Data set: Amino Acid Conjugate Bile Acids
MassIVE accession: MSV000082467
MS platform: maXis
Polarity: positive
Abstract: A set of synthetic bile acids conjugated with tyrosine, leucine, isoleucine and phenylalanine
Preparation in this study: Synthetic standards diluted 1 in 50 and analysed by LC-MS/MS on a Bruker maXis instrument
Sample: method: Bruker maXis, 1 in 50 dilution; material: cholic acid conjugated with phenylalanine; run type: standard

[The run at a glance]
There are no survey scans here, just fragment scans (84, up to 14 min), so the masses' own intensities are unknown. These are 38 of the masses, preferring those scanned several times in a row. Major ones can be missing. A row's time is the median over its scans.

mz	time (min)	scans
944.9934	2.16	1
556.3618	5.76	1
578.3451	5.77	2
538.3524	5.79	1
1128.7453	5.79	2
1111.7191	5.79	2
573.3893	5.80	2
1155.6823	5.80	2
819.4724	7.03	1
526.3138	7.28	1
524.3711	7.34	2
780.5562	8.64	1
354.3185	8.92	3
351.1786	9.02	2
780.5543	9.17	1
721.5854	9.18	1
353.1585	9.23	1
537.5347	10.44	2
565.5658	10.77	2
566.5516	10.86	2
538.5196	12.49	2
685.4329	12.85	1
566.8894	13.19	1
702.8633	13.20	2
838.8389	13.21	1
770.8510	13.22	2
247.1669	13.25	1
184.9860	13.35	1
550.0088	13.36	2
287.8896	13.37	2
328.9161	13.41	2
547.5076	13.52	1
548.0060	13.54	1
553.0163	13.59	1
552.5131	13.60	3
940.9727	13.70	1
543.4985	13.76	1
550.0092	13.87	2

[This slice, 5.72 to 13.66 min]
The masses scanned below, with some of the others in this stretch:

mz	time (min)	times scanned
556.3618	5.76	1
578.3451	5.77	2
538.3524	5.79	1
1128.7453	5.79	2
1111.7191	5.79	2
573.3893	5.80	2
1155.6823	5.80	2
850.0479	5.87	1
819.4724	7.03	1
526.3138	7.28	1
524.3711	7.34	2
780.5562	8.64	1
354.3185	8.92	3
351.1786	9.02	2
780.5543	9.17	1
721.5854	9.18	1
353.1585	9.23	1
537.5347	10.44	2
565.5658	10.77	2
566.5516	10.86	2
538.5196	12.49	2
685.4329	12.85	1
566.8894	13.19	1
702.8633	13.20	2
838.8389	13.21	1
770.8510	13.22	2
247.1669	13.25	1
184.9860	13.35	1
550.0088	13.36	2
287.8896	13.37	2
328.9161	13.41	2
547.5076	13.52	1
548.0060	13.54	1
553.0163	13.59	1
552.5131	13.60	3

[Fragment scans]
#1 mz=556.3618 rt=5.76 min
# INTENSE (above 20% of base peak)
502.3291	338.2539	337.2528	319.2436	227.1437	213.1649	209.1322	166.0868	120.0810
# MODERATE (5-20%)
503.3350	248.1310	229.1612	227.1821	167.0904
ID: [M+H]+, C33H49NO6, CC(CCC(=O)NC(Cc1ccccc1)C(=O)O)C1CCC2C3C(O)CC4CC(O)CCC4(C)C3CC(O)C12C, Phe-CA [level 2] Regioisomers cannot be ruled out by MS2.
Annotated peaks: 120.0810 = C8H10N+ phenylalanine immonium | 166.0868 = C9H12NO2+ (piece *NC(Cc1ccccc1)C(=O)O) | 209.1322 = C16H17+ | 213.1649 = C16H21+ | 227.1437 = C16H19O+ | 319.2436 = C24H31+ | 337.2528 = C24H33O+ | 502.3291 = C30H46O6+•

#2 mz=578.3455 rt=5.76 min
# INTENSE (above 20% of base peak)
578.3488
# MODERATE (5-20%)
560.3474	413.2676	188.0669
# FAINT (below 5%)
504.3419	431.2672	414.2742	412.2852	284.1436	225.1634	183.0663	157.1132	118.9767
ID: Appears at about the same time as scan 1, and together they fit one molecule, C33H49NO6, as [M+H]+ there and [M+Na]+ here. The ion is then C33H49NNaO6+.
Annotated peaks: 183.0663 = C9H11O4+ | 225.1634 = C17H21+ | 284.1436 = C21H18N+ | 412.2852 = C26H38NO3+ (loss of C7H11NaO3) | 414.2742 = C24H39NaO4+• | 578.3488 = C33H49NNaO6+ precursor
Structure candidates for C33H49NO6 [M+Na]+, most likely first: Phe-CA, CC(CCC(=O)NC(Cc1ccccc1)C(=O)O)C1CCC2C3C(O)CC4CC(O)CCC4(C)C3CC(O)C12C 14% | Phe-gMCA, CC(CCC(=O)NC(Cc1ccccc1)C(=O)O)C1CCC2C3C(O)C(O)C4CC(O)CCC4(C)C3CCC12C (in silico) 3% | not listed 83%

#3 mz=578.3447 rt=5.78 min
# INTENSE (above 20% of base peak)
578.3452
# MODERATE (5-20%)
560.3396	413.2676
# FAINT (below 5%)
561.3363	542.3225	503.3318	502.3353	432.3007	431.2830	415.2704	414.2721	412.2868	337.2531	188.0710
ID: Appears at about the same time as scan 1, and the two masses fit one molecule, C33H49NO6, as [M+H]+ there and [M+Na]+ here. [M+Na]+ of C33H49NO6: Phe-CA, CC(CCC(=O)NC(Cc1ccccc1)C(=O)O)C1CCC2C3C(O)CC4CC(O)CCC4(C)C3CC(O)C12C, or an isomer much like it. (p = 0.91).
Annotated peaks: 188.0710 = C11H10NO2+ | 337.2531 = C24H33O+ | 412.2868 = C26H38NO3+ (loss of C7H11NaO3) | 578.3452 = C33H49NNaO6+ precursor
Structure candidates for C33H49NO6 [M+Na]+, most likely first: Phe-CA, CC(CCC(=O)NC(Cc1ccccc1)C(=O)O)C1CCC2C3C(O)CC4CC(O)CCC4(C)C3CC(O)C12C 24% | not listed 76%

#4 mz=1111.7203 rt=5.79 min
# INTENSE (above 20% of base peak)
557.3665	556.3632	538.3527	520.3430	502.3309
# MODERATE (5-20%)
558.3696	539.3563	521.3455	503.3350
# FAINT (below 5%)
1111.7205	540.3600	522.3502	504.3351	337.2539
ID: Comes out with scan 1, and the two masses fit one molecule, C33H49NO6, as [M+H]+ there and [2M+H]+ here. The ion is then C66H99N2O12+.

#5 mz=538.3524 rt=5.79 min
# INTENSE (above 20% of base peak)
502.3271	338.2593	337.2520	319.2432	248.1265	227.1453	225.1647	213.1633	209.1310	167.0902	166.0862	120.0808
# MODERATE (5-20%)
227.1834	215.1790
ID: Comes out with scan 1, and the two masses fit one molecule, C33H49NO6, as [M+H]+ there and [M+H-H2O]+ here. The ion is then C33H48NO5+.
Annotated peaks: 120.0808 = C8H10N+ | 166.0862 = C9H12NO2+ | 213.1633 = C16H21+ | 215.1790 = C16H23+ | 225.1647 = C17H21+ | 319.2432 = C24H31+ | 337.2520 = C24H33O+

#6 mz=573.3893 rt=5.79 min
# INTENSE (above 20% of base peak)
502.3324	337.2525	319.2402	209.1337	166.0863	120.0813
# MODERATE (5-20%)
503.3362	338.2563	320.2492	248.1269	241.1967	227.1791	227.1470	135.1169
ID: Elutes with scan 1, and the two masses fit one molecule, C33H49NO6, as [M+H]+ there and [M+NH4]+ here. Level 3: C33H49NO6 | [M+NH4]+ | Phe-CA or isomer | CC(CCC(=O)NC(Cc1ccccc1)C(=O)O)C1CCC2C3C(O)CC4CC(O)CCC4(C)C3CC(O)C12C.
Annotated peaks: 120.0813 = C8H10N+ | 166.0863 = C9H12NO2+ | 209.1337 = C16H17+ | 227.1791 = C17H23+ | 241.1967 = C18H25+ | 319.2402 = C19H31N2O2+ | 337.2525 = C24H33O+ | 502.3324 = C33H44NO3+

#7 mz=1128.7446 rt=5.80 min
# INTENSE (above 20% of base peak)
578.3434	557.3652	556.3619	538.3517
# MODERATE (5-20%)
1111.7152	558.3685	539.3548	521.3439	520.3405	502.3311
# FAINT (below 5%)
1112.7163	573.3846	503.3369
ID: Elutes with scan 1, and together they fit one molecule, C33H49NO6, as [M+H]+ there and [2M+NH4]+ here. The ion is then C66H102N3O12+.

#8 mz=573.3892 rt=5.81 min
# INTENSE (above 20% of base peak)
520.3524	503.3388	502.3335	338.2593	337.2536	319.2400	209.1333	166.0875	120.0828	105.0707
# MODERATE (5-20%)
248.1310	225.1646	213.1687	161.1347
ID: Appears at about the same time as scan 1, and together they fit one molecule, C33H49NO6, as [M+H]+ there and [M+NH4]+ here. Tentatively Phe-CA, CC(CCC(=O)NC(Cc1ccccc1)C(=O)O)C1CCC2C3C(O)CC4CC(O)CCC4(C)C3CC(O)C12C (C33H49NO6, [M+NH4]+). (p = 0.54).
Annotated peaks: 105.0707 = C8H9+ | 166.0875 = C9H12NO2+ | 209.1333 = C16H17+ | 225.1646 = C17H21+ | 248.1310 = C17H16N2+• | 319.2400 = C19H31N2O2+ | 337.2536 = C24H33O+ | 502.3335 = C33H44NO3+ | 520.3524 = C29H48N2O6+•
Structure candidates for C33H49NO6 [M+NH4]+, most likely first: Phe-CA, CC(CCC(=O)NC(Cc1ccccc1)C(=O)O)C1CCC2C3C(O)CC4CC(O)CCC4(C)C3CC(O)C12C 54% | not listed 46%

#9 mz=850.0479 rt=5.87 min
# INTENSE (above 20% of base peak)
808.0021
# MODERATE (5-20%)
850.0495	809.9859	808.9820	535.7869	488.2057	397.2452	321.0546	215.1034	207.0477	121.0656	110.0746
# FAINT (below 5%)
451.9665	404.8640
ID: Precursor loses C3H6 to 808.0021. Small ions: 121.0656 C8H9O+.

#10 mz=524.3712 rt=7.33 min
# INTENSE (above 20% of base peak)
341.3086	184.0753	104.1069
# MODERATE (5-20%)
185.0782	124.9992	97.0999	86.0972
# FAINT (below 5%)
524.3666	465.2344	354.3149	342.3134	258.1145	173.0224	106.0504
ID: C26H54NO7P, [M+H]+: LPC 18:0 or an isomer (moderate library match). Branching and the place of the chain on the backbone are not determined.
Annotated peaks: 86.0972 = C5H12N+ | 104.1069 = C5H14NO+ | 124.9992 = C2H6O4P+ | 184.0753 = C12H10NO+ | 341.3086 = C24H39N+• | 524.3666 = C26H55NO7P+ precursor

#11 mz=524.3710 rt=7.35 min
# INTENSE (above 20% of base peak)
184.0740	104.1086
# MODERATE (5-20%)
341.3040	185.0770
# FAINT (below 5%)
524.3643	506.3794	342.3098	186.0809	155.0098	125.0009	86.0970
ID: Lipid: LPC 18:0 (C26H54NO7P, [M+H]+). The spectrum gives chain length, not branching or attachment site.
Annotated peaks: 125.0009 = C2H6O4P+ | 184.0740 = C5H15NO4P+

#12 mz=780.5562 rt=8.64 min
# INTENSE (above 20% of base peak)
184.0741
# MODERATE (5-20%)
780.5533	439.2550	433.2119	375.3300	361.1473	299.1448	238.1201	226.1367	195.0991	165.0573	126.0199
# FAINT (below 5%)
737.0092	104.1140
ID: phosphatidylcholine; PC 36:5; C44H78NO8P; [M+H]+.
Annotated peaks: 184.0741 = C5H15NO4P+ | 238.1201 = C9H21NO4P+ | 299.1448 = C22H19O+ | 780.5533 = C44H79NO8P+ precursor

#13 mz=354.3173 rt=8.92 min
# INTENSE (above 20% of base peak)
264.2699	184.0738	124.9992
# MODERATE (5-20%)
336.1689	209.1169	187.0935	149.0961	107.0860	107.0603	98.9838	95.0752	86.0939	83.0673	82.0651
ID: Small ions: 107.0860 C8H11+, 107.0603 C6H7N2+, 82.0651 C5H8N+.

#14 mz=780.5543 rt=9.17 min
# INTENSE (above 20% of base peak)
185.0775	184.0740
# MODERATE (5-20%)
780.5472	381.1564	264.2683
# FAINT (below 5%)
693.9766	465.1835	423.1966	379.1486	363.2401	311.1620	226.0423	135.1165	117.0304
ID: Lipid: PC 36:5 (C44H78NO8P, [M+H]+). Sum composition; the individual chains are not resolved.
Annotated peaks: 135.1165 = C10H15+ | 184.0740 = C5H15NO4P+ | 264.2683 = C18H34N+ | 311.1620 = C13H28O6P+ | 780.5472 = C44H79NO8P+ precursor

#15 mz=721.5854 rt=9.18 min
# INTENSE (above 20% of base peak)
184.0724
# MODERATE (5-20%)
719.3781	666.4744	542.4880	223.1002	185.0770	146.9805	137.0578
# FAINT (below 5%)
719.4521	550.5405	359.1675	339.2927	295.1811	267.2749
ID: Best ion formula, uncertain: C39H82N2O7P+. (p = 0.52)

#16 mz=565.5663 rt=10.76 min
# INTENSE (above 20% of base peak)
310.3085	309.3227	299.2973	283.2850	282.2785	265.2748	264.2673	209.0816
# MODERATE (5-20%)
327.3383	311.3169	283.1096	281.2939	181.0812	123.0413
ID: Best ion formula, uncertain: C36H73N2O2+. The call may need more than this one scan.

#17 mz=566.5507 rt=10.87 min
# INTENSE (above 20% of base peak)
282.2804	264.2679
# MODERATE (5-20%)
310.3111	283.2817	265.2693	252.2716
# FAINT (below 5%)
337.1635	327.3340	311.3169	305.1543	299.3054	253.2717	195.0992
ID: ceramide; Cer 18:1;O2/18:0; C36H71NO3; [M+H]+. Double-bond positions are not determined.
Annotated peaks: 264.2679 = C18H34N+ | 282.2804 = C18H36NO+ | 310.3111 = C20H40NO+

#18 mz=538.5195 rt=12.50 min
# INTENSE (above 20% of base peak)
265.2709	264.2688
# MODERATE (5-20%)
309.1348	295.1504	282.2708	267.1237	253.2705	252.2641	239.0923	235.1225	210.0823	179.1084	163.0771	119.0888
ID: A weak lead: Cer 34:1;O2, C34H67NO3, [M+H]+. (p = 0.58).
Annotated peaks: 264.2688 = C18H34N+

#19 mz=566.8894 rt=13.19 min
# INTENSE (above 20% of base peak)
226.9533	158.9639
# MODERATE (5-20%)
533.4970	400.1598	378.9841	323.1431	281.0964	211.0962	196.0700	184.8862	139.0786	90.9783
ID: Likely salt cluster ion. (p = 0.80)

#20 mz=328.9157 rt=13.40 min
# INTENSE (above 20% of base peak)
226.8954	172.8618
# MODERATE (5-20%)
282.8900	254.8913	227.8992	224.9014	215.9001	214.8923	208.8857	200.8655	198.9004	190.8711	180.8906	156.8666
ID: Likely inorganic or metal-containing ion. (p = 0.65)

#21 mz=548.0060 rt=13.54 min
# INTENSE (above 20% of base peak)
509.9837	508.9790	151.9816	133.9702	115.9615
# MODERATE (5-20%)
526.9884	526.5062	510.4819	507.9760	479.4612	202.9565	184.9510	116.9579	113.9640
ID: Likely inorganic or metal-containing ion. (p = 0.65)

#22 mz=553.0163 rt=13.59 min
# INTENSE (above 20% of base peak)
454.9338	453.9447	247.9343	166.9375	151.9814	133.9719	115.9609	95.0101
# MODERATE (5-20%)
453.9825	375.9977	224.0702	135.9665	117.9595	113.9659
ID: Likely inorganic or metal-containing ion. (p = 0.65)

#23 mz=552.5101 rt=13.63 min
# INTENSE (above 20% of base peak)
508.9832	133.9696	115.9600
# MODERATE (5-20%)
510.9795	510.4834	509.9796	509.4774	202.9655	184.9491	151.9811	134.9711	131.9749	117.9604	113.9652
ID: Likely inorganic or metal-containing ion. (p = 0.80)

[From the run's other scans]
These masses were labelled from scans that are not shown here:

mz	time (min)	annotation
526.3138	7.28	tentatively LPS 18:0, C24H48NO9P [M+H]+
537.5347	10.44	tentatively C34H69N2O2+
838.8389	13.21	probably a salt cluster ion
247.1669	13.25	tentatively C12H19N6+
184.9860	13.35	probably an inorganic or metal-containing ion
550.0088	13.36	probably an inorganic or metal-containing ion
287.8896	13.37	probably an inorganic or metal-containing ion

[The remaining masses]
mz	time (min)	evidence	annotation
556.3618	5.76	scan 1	putatively Phe-CA, C33H49NO6 [M+H]+
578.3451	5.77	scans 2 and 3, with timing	probably [M+Na]+ of the molecule that gives 556.3618 (putatively Phe-CA)
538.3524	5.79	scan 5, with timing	probably [M+H-H2O]+ of the molecule that gives 556.3618 (putatively Phe-CA)
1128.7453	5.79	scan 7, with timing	probably [2M+NH4]+ of the molecule that gives 556.3618 (putatively Phe-CA)
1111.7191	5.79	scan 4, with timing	probably [2M+H]+ of the molecule that gives 556.3618 (putatively Phe-CA)
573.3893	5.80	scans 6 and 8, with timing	probably [M+NH4]+ of the molecule that gives 556.3618 (putatively Phe-CA)
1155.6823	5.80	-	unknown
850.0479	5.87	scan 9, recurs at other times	unknown (perhaps background, or a peak's tail)
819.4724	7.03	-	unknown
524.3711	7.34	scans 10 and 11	LPC 18:0, C26H54NO7P [M+H]+
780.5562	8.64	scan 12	PC 36:5, C44H78NO8P [M+H]+
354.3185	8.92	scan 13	unknown
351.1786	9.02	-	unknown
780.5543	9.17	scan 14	PC 36:5, C44H78NO8P [M+H]+
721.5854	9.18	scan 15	tentatively C39H82N2O7P+
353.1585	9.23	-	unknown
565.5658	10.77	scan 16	tentatively C36H73N2O2+
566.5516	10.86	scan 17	Cer 18:1;O2/18:0, C36H71NO3 [M+H]+
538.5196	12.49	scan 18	tentatively Cer 34:1;O2, C34H67NO3 [M+H]+
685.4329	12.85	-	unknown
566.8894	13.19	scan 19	probably a salt cluster ion
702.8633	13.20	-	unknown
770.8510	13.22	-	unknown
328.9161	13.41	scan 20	probably an inorganic or metal-containing ion
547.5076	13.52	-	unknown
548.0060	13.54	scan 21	probably an inorganic or metal-containing ion
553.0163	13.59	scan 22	probably an inorganic or metal-containing ion
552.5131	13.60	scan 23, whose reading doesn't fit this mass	unknown

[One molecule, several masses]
- At 5.76 min, 6 masses probably come from one molecule, putatively Phe-CA (C33H49NO6): 556.3618 [M+H]+, 578.3451 [M+Na]+, 573.3893 [M+NH4]+, 538.3524 [M+H-H2O]+, 1111.7191 [2M+H]+ and 1128.7453 [2M+NH4]+.